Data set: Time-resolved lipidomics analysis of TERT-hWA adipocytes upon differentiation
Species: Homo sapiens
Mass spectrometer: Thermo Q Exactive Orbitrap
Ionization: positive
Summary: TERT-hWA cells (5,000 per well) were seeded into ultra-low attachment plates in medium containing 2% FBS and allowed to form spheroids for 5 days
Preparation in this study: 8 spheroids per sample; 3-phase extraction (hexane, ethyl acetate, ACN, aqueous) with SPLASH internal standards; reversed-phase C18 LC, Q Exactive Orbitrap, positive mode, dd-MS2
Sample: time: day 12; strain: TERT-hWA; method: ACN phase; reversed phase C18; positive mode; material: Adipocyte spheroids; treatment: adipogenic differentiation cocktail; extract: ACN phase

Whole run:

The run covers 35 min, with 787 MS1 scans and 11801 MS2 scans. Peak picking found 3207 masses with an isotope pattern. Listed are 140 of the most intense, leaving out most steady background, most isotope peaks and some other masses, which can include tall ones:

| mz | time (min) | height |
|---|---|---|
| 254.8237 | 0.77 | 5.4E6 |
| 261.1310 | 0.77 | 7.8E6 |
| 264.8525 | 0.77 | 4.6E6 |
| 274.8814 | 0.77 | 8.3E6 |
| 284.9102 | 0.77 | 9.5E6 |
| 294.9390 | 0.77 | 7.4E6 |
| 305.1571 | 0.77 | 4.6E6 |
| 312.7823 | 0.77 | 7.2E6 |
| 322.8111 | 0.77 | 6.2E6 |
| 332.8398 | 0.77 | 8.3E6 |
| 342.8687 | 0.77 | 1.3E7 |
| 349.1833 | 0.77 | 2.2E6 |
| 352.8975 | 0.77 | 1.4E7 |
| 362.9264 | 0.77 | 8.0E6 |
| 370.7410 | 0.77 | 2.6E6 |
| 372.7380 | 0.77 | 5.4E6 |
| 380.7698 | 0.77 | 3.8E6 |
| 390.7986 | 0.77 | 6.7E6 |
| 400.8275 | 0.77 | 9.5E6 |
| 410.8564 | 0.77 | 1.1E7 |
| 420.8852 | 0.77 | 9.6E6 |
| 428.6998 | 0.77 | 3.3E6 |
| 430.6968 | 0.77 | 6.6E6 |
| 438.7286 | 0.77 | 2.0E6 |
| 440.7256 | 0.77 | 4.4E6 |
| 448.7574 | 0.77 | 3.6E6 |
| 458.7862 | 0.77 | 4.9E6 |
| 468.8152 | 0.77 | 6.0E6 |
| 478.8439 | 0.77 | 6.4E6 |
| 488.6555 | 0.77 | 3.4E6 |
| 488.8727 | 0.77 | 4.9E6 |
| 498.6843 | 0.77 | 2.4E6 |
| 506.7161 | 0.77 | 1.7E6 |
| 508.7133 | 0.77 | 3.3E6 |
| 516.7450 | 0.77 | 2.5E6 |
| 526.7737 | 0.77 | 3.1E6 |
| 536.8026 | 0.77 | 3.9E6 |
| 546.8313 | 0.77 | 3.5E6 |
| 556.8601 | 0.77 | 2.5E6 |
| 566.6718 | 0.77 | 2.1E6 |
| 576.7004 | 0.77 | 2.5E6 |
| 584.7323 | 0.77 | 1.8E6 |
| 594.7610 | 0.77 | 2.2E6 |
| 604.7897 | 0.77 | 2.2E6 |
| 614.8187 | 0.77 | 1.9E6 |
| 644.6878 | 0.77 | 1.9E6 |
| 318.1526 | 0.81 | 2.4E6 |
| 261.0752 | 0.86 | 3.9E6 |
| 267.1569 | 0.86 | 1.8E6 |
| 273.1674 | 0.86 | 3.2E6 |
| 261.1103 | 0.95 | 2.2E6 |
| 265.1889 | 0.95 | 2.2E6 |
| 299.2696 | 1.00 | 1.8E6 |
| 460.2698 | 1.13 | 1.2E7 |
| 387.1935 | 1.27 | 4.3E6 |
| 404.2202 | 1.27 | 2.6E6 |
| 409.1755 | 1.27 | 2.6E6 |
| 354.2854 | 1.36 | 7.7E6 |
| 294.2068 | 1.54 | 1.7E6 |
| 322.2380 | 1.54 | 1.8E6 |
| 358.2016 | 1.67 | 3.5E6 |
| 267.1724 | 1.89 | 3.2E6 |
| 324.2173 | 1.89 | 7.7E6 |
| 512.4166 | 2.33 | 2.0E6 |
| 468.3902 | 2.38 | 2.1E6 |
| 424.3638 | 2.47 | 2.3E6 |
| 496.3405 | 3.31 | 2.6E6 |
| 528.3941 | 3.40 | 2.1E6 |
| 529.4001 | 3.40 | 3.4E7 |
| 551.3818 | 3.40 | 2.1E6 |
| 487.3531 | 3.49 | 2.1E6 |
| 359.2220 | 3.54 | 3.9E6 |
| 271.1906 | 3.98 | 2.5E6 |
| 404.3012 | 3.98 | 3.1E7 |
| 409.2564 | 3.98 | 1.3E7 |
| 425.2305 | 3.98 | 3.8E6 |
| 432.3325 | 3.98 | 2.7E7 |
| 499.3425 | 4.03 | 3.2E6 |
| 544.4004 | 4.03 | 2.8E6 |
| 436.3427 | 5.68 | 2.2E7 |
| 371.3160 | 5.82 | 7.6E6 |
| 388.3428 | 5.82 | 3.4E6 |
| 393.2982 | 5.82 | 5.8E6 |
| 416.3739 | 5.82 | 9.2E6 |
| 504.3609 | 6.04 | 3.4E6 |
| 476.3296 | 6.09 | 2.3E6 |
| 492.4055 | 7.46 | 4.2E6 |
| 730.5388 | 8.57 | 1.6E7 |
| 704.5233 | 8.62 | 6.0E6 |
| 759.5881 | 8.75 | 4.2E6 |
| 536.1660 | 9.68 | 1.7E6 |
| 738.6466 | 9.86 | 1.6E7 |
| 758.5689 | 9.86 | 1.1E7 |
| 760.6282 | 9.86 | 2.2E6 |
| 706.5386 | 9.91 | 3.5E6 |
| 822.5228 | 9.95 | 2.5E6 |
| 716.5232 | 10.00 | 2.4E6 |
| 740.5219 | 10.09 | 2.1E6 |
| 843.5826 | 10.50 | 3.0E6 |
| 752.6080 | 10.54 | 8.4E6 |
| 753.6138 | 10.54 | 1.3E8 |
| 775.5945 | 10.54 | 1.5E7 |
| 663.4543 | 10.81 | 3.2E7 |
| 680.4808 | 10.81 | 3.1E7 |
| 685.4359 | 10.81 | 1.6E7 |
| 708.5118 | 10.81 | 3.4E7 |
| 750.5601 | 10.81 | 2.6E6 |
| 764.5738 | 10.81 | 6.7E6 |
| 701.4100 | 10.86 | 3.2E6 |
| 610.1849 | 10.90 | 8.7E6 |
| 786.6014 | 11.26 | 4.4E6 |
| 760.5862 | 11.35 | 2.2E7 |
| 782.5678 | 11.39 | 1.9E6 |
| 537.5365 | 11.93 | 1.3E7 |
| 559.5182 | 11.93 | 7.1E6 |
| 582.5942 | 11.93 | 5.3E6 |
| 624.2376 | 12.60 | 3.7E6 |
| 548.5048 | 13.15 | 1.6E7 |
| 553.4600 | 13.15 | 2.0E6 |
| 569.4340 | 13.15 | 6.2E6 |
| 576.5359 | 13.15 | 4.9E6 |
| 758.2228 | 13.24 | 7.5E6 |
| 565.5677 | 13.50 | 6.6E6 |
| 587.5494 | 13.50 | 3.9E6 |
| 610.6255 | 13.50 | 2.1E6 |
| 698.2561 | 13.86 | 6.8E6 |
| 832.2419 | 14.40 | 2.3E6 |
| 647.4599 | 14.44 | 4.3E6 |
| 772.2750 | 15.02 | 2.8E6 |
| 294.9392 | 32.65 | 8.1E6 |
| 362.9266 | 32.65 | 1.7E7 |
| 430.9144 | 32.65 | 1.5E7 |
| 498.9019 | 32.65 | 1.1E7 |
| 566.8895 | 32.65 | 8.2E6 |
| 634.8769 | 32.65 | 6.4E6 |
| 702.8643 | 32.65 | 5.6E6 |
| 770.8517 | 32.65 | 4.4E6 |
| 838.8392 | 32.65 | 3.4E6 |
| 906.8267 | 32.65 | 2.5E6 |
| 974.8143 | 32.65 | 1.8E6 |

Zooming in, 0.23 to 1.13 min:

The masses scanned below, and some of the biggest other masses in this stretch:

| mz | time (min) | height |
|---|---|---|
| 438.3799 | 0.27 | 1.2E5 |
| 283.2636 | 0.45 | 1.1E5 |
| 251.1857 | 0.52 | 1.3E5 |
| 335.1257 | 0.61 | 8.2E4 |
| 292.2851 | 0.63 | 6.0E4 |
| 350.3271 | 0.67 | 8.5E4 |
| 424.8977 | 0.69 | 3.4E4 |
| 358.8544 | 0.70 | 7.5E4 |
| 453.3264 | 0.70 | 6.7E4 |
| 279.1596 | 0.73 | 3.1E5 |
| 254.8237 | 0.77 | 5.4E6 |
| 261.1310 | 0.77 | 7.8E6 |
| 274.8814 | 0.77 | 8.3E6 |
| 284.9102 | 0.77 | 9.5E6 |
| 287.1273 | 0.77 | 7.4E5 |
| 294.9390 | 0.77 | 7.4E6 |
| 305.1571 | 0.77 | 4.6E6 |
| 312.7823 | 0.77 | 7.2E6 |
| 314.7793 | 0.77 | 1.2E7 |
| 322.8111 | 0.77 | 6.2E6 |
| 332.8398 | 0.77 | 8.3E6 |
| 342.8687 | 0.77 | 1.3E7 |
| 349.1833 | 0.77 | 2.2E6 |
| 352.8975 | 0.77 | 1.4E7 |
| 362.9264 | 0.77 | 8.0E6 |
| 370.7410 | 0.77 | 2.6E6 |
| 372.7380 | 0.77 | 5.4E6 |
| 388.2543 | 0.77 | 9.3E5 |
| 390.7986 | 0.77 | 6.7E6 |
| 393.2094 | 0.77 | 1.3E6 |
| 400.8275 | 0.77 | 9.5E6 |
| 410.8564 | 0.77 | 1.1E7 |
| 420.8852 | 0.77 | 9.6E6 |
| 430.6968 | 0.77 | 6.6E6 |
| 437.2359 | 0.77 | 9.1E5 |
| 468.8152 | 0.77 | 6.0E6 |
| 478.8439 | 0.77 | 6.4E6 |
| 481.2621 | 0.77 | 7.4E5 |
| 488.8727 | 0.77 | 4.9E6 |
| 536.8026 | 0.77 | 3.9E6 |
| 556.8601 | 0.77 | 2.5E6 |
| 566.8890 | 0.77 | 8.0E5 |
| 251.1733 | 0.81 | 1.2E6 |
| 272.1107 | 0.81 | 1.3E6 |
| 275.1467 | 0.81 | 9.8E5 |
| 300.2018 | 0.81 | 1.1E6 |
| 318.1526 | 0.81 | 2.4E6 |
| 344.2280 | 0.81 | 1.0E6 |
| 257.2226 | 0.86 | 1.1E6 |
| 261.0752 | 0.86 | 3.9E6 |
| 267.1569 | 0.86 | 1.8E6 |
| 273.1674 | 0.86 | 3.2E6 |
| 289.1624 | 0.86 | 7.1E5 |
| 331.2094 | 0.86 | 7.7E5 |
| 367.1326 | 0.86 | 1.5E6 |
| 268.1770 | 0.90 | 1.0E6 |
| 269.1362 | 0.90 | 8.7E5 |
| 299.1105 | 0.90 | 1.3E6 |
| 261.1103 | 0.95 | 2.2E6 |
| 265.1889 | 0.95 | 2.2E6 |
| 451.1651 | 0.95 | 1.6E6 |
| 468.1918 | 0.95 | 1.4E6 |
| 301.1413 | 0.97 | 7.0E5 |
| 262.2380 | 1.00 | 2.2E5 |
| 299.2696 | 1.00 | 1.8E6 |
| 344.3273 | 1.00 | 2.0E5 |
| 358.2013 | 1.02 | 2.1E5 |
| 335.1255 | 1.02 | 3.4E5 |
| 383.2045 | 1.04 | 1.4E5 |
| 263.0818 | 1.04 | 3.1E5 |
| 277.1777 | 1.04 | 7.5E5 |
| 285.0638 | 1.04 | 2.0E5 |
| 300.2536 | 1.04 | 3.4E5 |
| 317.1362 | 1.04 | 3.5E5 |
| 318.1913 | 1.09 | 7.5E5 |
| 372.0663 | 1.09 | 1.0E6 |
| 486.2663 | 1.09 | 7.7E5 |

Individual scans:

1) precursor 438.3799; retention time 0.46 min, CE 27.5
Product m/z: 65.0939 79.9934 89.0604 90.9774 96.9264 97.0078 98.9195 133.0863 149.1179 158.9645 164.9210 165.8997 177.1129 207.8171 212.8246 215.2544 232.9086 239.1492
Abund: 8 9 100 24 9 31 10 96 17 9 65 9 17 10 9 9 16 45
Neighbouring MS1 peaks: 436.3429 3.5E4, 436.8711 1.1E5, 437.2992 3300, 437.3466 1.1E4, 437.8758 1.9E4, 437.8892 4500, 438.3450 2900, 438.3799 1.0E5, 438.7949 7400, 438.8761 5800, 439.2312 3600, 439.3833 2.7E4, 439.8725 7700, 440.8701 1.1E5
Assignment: Likely formula C23H48O6 ([M+NH4]+, ion C23H52NO6+). Estimated probability 0.93. Class: Organooxygen compounds.
Candidates for C23H48O6 [M+NH4]+, with the chance of each:
2-[2-[2-[2-(2-tridecoxyethoxy)ethoxy]ethoxy]ethoxy]ethanol, CCCCCCCCCCCCCOCCOCCOCCOCCOCCO, p=0.31
CCCCCCCCCCCC(C)OCCOCCOCCOCCOCCO (in silico), p=0.05
something else, p=0.64

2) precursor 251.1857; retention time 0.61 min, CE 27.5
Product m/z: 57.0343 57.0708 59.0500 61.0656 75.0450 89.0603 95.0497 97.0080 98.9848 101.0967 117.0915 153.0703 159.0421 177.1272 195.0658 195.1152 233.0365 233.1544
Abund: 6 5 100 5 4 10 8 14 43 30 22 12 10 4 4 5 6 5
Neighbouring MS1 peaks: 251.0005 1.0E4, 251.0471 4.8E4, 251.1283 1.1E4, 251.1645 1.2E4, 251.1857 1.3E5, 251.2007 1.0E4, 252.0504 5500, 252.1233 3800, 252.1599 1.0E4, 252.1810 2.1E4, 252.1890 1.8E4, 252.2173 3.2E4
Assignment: Likely formula C12H26O5 ([M+H]+, ion C12H27O5+). Estimated probability 0.97. Class: Organooxygen compounds.
Candidates for C12H26O5 [M+H]+, with the chance of each:
Tetrapropylene glycol, CC(O)COC(C)COC(C)COC(C)CO, p=0.31
1-[2-[2-(2-hydroxypropoxy)propoxy]propoxy]propan-2-ol, CC(O)COCC(C)OCC(C)OCC(C)O, p=0.06
3-[3-[3-(3-hydroxypropoxy)propoxy]propoxy]propan-1-ol, OCCCOCCCOCCCOCCCO, p=0.05
CC(O)COC(C)COCC(C)OCC(C)O, p=0.03
something else, p=0.55

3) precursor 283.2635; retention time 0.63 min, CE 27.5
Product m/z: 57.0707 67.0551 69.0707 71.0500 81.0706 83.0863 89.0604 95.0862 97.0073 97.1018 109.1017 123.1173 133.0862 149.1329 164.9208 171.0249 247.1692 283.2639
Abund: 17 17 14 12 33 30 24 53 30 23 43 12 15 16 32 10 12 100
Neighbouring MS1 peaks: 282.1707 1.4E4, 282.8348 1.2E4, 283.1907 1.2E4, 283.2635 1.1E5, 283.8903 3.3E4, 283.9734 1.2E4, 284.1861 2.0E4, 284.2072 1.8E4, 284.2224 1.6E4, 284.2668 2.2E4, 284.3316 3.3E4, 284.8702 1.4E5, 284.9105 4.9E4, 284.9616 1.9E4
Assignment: Likely formula C18H34O2 ([M+H]+, ion C18H35O2+). Estimated probability 0.91.

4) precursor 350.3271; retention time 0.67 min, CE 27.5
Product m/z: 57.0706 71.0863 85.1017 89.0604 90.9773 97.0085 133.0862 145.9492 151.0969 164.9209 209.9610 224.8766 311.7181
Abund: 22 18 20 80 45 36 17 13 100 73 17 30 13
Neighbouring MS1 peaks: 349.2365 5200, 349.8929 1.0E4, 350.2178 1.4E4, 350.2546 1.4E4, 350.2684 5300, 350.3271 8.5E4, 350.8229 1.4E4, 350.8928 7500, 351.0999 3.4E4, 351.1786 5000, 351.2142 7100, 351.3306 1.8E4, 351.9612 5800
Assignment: Likely formula C19H40O4 ([M+NH4]+, ion C19H44NO4+). Estimated probability 0.91. Class: Organooxygen compounds.
Candidates for C19H40O4 [M+NH4]+, with the chance of each:
2-[2-(2-tridecoxyethoxy)ethoxy]ethanol, CCCCCCCCCCCCCOCCOCCOCCO, p=0.49
2-[2-(2-tridecan-2-yloxyethoxy)ethoxy]ethanol, CCCCCCCCCCCC(C)OCCOCCOCCO, p=0.05
something else, p=0.46

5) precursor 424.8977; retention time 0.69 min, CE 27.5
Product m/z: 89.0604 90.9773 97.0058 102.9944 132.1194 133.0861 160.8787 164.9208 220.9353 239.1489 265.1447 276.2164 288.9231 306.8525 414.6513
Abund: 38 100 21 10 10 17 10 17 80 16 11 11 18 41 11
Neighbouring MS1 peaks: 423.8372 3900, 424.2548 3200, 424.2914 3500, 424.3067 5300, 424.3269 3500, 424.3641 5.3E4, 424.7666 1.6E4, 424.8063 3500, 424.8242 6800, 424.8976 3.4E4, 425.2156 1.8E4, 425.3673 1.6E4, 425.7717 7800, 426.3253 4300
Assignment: Reads as inorganic or metal-containing ion. Estimated probability 0.80. The spectrum may be mixed.

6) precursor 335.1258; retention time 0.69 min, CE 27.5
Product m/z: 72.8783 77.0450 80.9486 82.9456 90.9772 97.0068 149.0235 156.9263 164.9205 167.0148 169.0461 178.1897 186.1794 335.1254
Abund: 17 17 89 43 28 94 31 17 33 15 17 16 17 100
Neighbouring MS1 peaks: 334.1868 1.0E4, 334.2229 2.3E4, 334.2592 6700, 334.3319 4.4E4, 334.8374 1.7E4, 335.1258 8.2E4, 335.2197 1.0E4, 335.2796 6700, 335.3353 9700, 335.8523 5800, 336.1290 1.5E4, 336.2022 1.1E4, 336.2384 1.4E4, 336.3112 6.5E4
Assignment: Composition C19H20NaO4+; not identified further. This ion alone may not settle the call. Some main peaks are unassigned, so the spectrum may be mixed.

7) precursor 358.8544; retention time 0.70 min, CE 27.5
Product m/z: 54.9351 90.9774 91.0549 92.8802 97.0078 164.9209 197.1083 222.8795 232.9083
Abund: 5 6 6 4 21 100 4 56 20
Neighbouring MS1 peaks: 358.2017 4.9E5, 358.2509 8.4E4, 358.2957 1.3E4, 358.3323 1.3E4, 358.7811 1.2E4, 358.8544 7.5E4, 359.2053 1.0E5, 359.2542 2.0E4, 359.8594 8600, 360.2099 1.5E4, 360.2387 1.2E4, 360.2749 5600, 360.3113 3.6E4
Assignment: Reads as inorganic or metal-containing ion. Estimated probability 0.80. The spectrum may be mixed.

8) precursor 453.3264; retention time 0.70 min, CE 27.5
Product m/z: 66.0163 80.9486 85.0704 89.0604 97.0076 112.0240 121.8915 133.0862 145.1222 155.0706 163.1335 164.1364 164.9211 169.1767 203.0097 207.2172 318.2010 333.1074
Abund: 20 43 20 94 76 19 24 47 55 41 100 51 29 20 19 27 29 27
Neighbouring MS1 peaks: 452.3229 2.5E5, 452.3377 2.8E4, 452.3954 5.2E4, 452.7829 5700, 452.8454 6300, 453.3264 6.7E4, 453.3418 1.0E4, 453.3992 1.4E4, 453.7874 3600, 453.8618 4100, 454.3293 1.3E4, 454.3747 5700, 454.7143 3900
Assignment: Composition C22H46NO8+; not identified further. What was isolated is the M+1 isotope of that ion.

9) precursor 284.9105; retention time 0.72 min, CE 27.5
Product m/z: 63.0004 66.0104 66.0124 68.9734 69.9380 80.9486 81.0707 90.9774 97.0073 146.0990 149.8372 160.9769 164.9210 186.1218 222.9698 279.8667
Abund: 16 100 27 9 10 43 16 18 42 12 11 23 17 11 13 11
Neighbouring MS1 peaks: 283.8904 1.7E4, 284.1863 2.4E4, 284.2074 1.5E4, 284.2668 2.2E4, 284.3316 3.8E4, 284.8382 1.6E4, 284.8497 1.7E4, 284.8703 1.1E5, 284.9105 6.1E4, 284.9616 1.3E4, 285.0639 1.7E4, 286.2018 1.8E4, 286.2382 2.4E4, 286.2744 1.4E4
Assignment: Reads as inorganic or metal-containing ion. A better scan would help confirm this. Estimated probability 0.78. The spectrum may be mixed.

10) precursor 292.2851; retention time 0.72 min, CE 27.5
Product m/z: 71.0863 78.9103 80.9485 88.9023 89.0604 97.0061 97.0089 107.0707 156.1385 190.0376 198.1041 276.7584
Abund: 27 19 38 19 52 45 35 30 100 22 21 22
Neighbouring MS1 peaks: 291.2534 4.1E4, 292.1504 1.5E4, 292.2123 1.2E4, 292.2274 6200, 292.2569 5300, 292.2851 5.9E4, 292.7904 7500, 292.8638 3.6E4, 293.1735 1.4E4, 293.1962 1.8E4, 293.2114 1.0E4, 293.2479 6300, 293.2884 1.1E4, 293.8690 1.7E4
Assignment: Composition C16H38NO3+; not identified further. A better scan would help confirm this.

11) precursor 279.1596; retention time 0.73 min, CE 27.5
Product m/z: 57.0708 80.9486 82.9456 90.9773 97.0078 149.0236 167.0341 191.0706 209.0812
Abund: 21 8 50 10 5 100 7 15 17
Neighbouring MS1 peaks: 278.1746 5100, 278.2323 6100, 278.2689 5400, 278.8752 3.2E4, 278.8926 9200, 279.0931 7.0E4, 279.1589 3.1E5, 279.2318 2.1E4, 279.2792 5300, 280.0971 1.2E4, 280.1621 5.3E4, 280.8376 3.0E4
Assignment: Likely formula C16H22O4 ([M+H]+, ion C16H23O4+). Estimated probability 0.93. Class: Benzene and substituted derivatives.

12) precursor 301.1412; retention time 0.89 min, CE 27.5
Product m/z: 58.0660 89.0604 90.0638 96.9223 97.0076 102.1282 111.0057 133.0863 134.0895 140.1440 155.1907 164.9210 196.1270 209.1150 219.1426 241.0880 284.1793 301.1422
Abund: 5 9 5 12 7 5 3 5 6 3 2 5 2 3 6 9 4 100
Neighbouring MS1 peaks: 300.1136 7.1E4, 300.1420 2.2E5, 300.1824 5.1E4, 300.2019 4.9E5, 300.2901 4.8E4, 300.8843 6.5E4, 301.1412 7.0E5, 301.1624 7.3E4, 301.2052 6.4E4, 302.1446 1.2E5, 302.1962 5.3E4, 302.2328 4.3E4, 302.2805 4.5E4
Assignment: Composition C16H22NaO4+; not identified further. This ion alone may not settle the call.

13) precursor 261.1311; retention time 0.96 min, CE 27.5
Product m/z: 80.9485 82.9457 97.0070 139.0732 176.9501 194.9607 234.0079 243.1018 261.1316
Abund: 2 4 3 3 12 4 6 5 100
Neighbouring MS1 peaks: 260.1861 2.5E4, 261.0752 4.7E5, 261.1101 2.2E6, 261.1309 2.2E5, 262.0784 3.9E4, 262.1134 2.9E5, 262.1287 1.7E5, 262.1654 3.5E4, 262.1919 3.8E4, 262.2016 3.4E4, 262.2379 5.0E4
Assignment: Composition C10H22NaO6+; not identified further. A better scan would help confirm this. The spectrum may be mixed.

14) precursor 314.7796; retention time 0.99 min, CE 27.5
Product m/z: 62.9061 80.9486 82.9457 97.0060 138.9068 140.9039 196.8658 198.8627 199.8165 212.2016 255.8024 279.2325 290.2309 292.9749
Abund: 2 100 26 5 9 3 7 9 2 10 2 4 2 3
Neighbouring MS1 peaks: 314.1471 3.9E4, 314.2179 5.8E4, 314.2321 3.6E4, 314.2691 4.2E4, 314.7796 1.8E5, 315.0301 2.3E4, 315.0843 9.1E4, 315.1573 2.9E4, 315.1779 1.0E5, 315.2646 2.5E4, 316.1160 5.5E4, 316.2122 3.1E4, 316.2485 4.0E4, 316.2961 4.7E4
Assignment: Reads as inorganic or metal-containing ion. Estimated probability 0.80. The spectrum may be mixed.

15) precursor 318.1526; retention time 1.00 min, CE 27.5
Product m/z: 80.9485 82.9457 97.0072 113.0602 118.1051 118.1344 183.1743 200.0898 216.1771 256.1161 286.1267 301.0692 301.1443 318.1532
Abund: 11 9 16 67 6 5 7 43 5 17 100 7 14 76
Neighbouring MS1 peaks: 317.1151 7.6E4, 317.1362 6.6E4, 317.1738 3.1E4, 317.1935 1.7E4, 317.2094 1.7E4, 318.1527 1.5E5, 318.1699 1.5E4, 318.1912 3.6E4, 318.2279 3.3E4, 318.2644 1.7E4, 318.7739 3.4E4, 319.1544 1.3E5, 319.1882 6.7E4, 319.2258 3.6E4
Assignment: Losses from the precursor: CH4O to 286.1267. By mass alone: 113.0602 C6H9O2+. The spectrum may be mixed.

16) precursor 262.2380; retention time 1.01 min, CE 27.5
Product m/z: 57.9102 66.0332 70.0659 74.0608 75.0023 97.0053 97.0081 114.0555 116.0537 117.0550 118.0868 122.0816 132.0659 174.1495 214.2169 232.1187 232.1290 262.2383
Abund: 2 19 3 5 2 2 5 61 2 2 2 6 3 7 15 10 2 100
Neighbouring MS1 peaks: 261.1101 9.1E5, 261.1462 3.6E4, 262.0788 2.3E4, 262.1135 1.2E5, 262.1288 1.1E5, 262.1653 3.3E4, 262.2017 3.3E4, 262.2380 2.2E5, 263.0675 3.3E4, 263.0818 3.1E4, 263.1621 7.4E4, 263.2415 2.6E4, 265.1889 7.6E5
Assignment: Tentative composition C14H32NO3+. The spectrum may be mixed.

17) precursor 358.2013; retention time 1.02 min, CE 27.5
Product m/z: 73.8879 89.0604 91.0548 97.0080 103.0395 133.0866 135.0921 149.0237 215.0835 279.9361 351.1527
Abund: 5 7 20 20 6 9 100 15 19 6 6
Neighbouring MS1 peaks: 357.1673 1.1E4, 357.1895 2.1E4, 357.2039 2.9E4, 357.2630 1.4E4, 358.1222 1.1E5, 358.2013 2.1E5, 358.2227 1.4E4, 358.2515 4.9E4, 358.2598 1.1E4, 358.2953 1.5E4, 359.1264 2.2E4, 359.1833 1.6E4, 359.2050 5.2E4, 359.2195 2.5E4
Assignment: Tentative composition C21H28NO4+. A better scan would help confirm this. The spectrum may be mixed.

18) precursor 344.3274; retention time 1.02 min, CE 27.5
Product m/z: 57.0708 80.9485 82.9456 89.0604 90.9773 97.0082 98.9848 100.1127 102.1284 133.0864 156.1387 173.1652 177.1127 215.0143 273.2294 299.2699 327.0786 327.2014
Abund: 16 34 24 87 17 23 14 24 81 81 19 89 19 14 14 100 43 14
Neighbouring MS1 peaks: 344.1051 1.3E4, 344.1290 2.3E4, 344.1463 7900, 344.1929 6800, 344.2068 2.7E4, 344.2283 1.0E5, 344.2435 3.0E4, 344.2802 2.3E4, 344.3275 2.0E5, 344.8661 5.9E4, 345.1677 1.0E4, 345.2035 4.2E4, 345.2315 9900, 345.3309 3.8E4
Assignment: Losses from the precursor: C2H7N to 299.2699. By mass alone: 173.1652 C9H21N2O+, 133.0864 C6H13O3+, 102.1284 C6H16N+, 100.1127 C6H14N+, 89.0604 C4H9O2+. Commonly read as 133.0864 (polyethylene glycol unit), 89.0604 (polyethylene glycol unit), though other structures fit. The spectrum may be mixed.

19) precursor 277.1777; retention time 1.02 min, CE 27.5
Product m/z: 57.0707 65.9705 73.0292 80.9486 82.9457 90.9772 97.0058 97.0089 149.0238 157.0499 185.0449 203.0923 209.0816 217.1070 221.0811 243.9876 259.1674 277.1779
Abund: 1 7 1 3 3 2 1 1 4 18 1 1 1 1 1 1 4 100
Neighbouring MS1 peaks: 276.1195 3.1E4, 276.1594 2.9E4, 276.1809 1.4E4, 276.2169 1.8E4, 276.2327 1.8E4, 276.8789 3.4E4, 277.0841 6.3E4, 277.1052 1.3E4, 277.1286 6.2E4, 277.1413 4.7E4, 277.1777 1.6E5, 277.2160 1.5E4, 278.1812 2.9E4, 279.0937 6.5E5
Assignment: Composition C15H26NaO3+; not identified further. This ion alone may not settle the call. The spectrum may be mixed.

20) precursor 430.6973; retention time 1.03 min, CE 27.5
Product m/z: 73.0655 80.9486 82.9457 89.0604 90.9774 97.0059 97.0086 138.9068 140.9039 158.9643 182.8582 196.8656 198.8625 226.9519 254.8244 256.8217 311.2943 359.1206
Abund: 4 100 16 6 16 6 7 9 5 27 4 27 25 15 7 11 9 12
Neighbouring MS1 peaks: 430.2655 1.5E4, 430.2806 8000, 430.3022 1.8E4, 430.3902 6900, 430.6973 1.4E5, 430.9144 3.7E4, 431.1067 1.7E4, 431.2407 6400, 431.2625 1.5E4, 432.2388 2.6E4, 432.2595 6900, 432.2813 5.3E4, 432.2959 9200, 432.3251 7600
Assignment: Reads as inorganic or metal-containing ion. Estimated probability 0.80.

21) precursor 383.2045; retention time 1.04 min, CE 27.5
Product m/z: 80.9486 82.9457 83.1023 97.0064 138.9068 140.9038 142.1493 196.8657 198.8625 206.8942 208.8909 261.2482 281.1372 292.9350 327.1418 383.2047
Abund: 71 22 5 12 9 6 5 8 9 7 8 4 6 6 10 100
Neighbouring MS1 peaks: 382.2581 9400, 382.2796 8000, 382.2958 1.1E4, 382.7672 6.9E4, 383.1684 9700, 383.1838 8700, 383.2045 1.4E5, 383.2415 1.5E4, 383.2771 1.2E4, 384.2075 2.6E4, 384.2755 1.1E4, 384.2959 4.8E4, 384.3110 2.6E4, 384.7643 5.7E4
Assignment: Losses from the precursor: C4H8 to 327.1418. Tentative composition C18H32NaO7+. This spectrum alone may not be enough to confirm it.

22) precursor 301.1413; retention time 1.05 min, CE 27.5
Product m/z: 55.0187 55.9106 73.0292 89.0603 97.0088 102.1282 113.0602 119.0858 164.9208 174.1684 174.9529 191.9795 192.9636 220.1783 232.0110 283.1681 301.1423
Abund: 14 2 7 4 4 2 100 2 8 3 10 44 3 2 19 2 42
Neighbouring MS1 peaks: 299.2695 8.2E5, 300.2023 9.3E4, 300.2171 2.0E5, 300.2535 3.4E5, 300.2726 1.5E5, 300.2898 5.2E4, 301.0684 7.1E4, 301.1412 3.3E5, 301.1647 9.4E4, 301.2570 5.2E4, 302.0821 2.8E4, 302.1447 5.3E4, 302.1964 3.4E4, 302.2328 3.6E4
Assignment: Tentative composition C16H22NaO4+. A better scan would help confirm this. Estimated probability 0.69. The spectrum may be mixed.

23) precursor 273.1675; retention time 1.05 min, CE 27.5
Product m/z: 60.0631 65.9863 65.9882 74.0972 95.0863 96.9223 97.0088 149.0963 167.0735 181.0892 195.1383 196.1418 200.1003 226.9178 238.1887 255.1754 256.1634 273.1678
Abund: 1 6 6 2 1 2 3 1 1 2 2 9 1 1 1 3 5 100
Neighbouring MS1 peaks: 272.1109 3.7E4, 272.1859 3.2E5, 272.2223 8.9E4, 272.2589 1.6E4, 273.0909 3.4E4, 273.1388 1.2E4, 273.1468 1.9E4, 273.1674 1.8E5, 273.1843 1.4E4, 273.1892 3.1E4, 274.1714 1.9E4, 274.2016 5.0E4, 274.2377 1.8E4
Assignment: Composition C12H26NaO5+; not identified further. This ion alone may not settle the call. The spectrum may be mixed.

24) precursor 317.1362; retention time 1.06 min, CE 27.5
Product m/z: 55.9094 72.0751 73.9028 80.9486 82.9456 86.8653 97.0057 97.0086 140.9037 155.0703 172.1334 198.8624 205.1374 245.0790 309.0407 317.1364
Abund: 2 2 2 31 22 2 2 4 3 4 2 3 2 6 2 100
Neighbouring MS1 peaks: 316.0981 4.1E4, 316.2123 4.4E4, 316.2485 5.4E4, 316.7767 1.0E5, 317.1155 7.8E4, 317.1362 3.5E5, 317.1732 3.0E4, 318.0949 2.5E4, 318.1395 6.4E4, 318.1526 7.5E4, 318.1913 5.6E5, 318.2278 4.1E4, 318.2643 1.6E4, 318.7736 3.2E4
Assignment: By mass alone: 172.1334 C9H18NO2+, 155.0703 C8H11O3+.

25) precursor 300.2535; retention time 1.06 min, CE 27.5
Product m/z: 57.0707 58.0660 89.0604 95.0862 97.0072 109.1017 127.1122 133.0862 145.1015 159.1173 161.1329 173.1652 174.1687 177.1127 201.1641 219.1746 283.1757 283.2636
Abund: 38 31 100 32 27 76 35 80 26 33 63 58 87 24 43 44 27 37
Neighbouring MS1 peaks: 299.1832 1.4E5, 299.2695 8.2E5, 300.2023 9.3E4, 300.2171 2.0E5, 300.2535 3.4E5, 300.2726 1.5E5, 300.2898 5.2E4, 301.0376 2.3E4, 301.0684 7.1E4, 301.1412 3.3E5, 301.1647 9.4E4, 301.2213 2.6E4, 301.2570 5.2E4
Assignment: Tentative composition C17H34NO3+. This spectrum alone may not be enough to confirm it. Estimated probability 0.69. The spectrum may be mixed.

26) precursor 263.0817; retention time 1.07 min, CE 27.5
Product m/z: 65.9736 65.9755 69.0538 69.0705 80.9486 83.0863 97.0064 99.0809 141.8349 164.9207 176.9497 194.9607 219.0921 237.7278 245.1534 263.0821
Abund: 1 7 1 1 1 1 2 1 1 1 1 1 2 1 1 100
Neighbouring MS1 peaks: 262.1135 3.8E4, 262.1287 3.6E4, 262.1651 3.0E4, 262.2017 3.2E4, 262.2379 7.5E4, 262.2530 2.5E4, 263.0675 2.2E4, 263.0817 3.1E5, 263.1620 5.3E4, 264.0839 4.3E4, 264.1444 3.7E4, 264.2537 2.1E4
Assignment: Losses from the precursor: CO2 to 219.0921. Composition C16H11N2O2+; not identified further. A better scan would help confirm this.

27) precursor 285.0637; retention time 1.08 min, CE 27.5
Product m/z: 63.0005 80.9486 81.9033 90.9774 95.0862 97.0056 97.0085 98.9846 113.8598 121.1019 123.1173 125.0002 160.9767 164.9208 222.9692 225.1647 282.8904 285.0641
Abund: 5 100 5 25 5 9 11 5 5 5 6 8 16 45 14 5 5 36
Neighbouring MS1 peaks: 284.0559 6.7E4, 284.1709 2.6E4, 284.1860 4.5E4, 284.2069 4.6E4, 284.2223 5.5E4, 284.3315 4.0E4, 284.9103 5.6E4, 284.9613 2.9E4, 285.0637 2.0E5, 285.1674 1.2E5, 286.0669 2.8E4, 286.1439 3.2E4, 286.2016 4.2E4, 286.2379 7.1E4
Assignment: Composition C16H10N2NaO2+; not identified further. This ion alone may not settle the call. Some main peaks are unassigned, so the spectrum may be mixed. The spectrum may be mixed.

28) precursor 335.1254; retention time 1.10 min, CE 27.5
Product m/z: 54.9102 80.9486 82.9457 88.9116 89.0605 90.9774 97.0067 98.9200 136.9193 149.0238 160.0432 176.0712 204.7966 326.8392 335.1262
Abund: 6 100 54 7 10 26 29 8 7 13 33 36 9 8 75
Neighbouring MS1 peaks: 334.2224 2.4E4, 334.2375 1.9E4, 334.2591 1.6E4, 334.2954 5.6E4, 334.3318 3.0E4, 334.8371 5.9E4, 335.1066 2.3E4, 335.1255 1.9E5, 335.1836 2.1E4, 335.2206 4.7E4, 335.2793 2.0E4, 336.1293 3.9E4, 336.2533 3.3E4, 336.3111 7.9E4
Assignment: Composition C19H20NaO4+; not identified further. This ion alone may not settle the call. Some main peaks are unassigned, so the spectrum may be mixed. The spectrum may be mixed.

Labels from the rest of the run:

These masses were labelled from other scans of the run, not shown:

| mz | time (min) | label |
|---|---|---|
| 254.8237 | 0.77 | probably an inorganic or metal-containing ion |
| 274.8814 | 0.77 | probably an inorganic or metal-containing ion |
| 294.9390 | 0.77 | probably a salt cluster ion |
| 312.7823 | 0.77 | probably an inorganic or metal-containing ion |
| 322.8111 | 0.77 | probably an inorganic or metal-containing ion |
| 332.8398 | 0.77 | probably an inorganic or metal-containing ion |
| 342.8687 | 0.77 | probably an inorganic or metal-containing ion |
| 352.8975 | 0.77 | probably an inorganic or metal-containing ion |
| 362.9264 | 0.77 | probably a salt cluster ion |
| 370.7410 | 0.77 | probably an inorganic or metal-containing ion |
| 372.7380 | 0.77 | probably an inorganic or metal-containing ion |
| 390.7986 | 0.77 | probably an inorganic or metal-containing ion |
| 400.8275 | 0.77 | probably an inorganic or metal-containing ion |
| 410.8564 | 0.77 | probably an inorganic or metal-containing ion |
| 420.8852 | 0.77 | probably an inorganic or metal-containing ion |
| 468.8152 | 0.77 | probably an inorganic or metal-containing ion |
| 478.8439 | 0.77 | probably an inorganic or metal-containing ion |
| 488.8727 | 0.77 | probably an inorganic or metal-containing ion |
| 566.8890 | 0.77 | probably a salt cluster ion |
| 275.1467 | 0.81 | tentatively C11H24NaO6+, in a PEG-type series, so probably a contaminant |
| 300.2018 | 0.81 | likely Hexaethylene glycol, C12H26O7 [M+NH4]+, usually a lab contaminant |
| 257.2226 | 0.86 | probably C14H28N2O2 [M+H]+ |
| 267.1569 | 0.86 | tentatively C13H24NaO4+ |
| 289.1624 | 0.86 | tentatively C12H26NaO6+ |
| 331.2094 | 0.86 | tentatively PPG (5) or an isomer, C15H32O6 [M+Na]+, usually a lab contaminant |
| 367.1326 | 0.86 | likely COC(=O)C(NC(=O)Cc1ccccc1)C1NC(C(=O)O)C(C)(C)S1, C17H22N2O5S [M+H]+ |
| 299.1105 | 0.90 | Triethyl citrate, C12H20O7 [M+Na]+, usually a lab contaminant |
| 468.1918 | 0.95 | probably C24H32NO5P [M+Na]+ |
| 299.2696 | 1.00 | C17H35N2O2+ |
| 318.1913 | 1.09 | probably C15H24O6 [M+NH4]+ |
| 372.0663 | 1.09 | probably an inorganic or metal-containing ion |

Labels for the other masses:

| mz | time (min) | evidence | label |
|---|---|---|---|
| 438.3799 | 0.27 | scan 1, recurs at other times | probably C23H48O6 [M+NH4]+ (perhaps background, or a peak's tail) |
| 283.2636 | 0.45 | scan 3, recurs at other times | probably C18H34O2 [M+H]+ (perhaps background, or a peak's tail) |
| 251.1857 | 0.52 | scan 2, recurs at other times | probably C12H26O5 [M+H]+ (perhaps background, or a peak's tail) |
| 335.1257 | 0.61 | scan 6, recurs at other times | probably C19H20NaO4+ (the spectrum may be mixed) (perhaps background, or a peak's tail) |
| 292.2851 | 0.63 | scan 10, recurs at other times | probably C16H38NO3+ (perhaps background, or a peak's tail) |
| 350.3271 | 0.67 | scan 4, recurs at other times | probably C19H40O4 [M+NH4]+ (perhaps background, or a peak's tail) |
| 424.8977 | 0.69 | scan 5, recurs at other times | probably an inorganic or metal-containing ion (perhaps background, or a peak's tail) |
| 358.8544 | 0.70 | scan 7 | probably an inorganic or metal-containing ion |
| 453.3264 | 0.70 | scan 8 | perhaps an isotope peak of C22H46NO8+ |
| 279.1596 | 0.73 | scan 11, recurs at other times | probably C16H22O4 [M+H]+ (perhaps background, or a peak's tail) |
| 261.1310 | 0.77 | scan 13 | probably C10H22NaO6+ (the spectrum may be mixed), in a PEG-type series, so probably a contaminant |
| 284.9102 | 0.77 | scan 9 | probably an inorganic or metal-containing ion |
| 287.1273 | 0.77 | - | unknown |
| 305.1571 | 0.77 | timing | probably [M+Na]+ of the molecule that gives 300.2018 (likely Hexaethylene glycol), usually a lab contaminant |
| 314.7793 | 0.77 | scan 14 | probably an inorganic or metal-containing ion |
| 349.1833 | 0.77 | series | likely an ethoxylated polymer, in a series 44.026 Da apart in neutral mass |
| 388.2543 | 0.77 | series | likely an ethoxylated polymer, in a series 44.026 Da apart in neutral mass |
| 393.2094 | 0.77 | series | likely an ethoxylated polymer, in a series 44.026 Da apart in neutral mass |
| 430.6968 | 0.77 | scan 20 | probably an inorganic or metal-containing ion |
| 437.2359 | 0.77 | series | likely an ethoxylated polymer, in a series 44.026 Da apart in neutral mass |
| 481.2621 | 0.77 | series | likely an ethoxylated polymer, in a series 44.026 Da apart in neutral mass |
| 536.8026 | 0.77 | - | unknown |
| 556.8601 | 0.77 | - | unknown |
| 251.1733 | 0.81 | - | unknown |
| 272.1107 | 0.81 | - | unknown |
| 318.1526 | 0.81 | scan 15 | unknown |
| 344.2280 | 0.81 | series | likely an ethoxylated polymer, in a series 44.026 Da apart in neutral mass |
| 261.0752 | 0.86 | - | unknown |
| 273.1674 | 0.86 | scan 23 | probably C12H26NaO5+ (the spectrum may be mixed) |
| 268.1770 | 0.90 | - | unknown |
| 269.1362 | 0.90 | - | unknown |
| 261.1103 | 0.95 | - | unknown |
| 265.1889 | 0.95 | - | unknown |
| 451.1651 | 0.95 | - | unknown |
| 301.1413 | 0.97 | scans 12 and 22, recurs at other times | probably C16H22NaO4+ (perhaps background, or a peak's tail) |
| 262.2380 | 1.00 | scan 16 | tentatively C14H32NO3+ (the spectrum may be mixed) |
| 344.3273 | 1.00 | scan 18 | unknown |
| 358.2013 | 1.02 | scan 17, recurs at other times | tentatively C21H28NO4+ (the spectrum may be mixed) (perhaps background, or a peak's tail) |
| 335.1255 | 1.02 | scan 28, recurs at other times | probably C19H20NaO4+ (the spectrum may be mixed) (perhaps background, or a peak's tail) |
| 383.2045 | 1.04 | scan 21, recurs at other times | tentatively C18H32NaO7+ (perhaps background, or a peak's tail) |
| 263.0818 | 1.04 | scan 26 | probably C16H11N2O2+ |
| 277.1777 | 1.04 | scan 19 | probably C15H26NaO3+ (the spectrum may be mixed) |
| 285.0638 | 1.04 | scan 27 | probably C16H10N2NaO2+ (the spectrum may be mixed) |
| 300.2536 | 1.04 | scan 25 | tentatively C17H34NO3+ (the spectrum may be mixed) |
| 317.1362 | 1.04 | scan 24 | unknown |
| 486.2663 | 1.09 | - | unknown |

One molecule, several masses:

- At 0.81 min, 2 masses probably come from one molecule, likely Hexaethylene glycol (C12H26O7), usually a lab contaminant: 300.2018 [M+NH4]+ and 305.1571 [M+Na]+.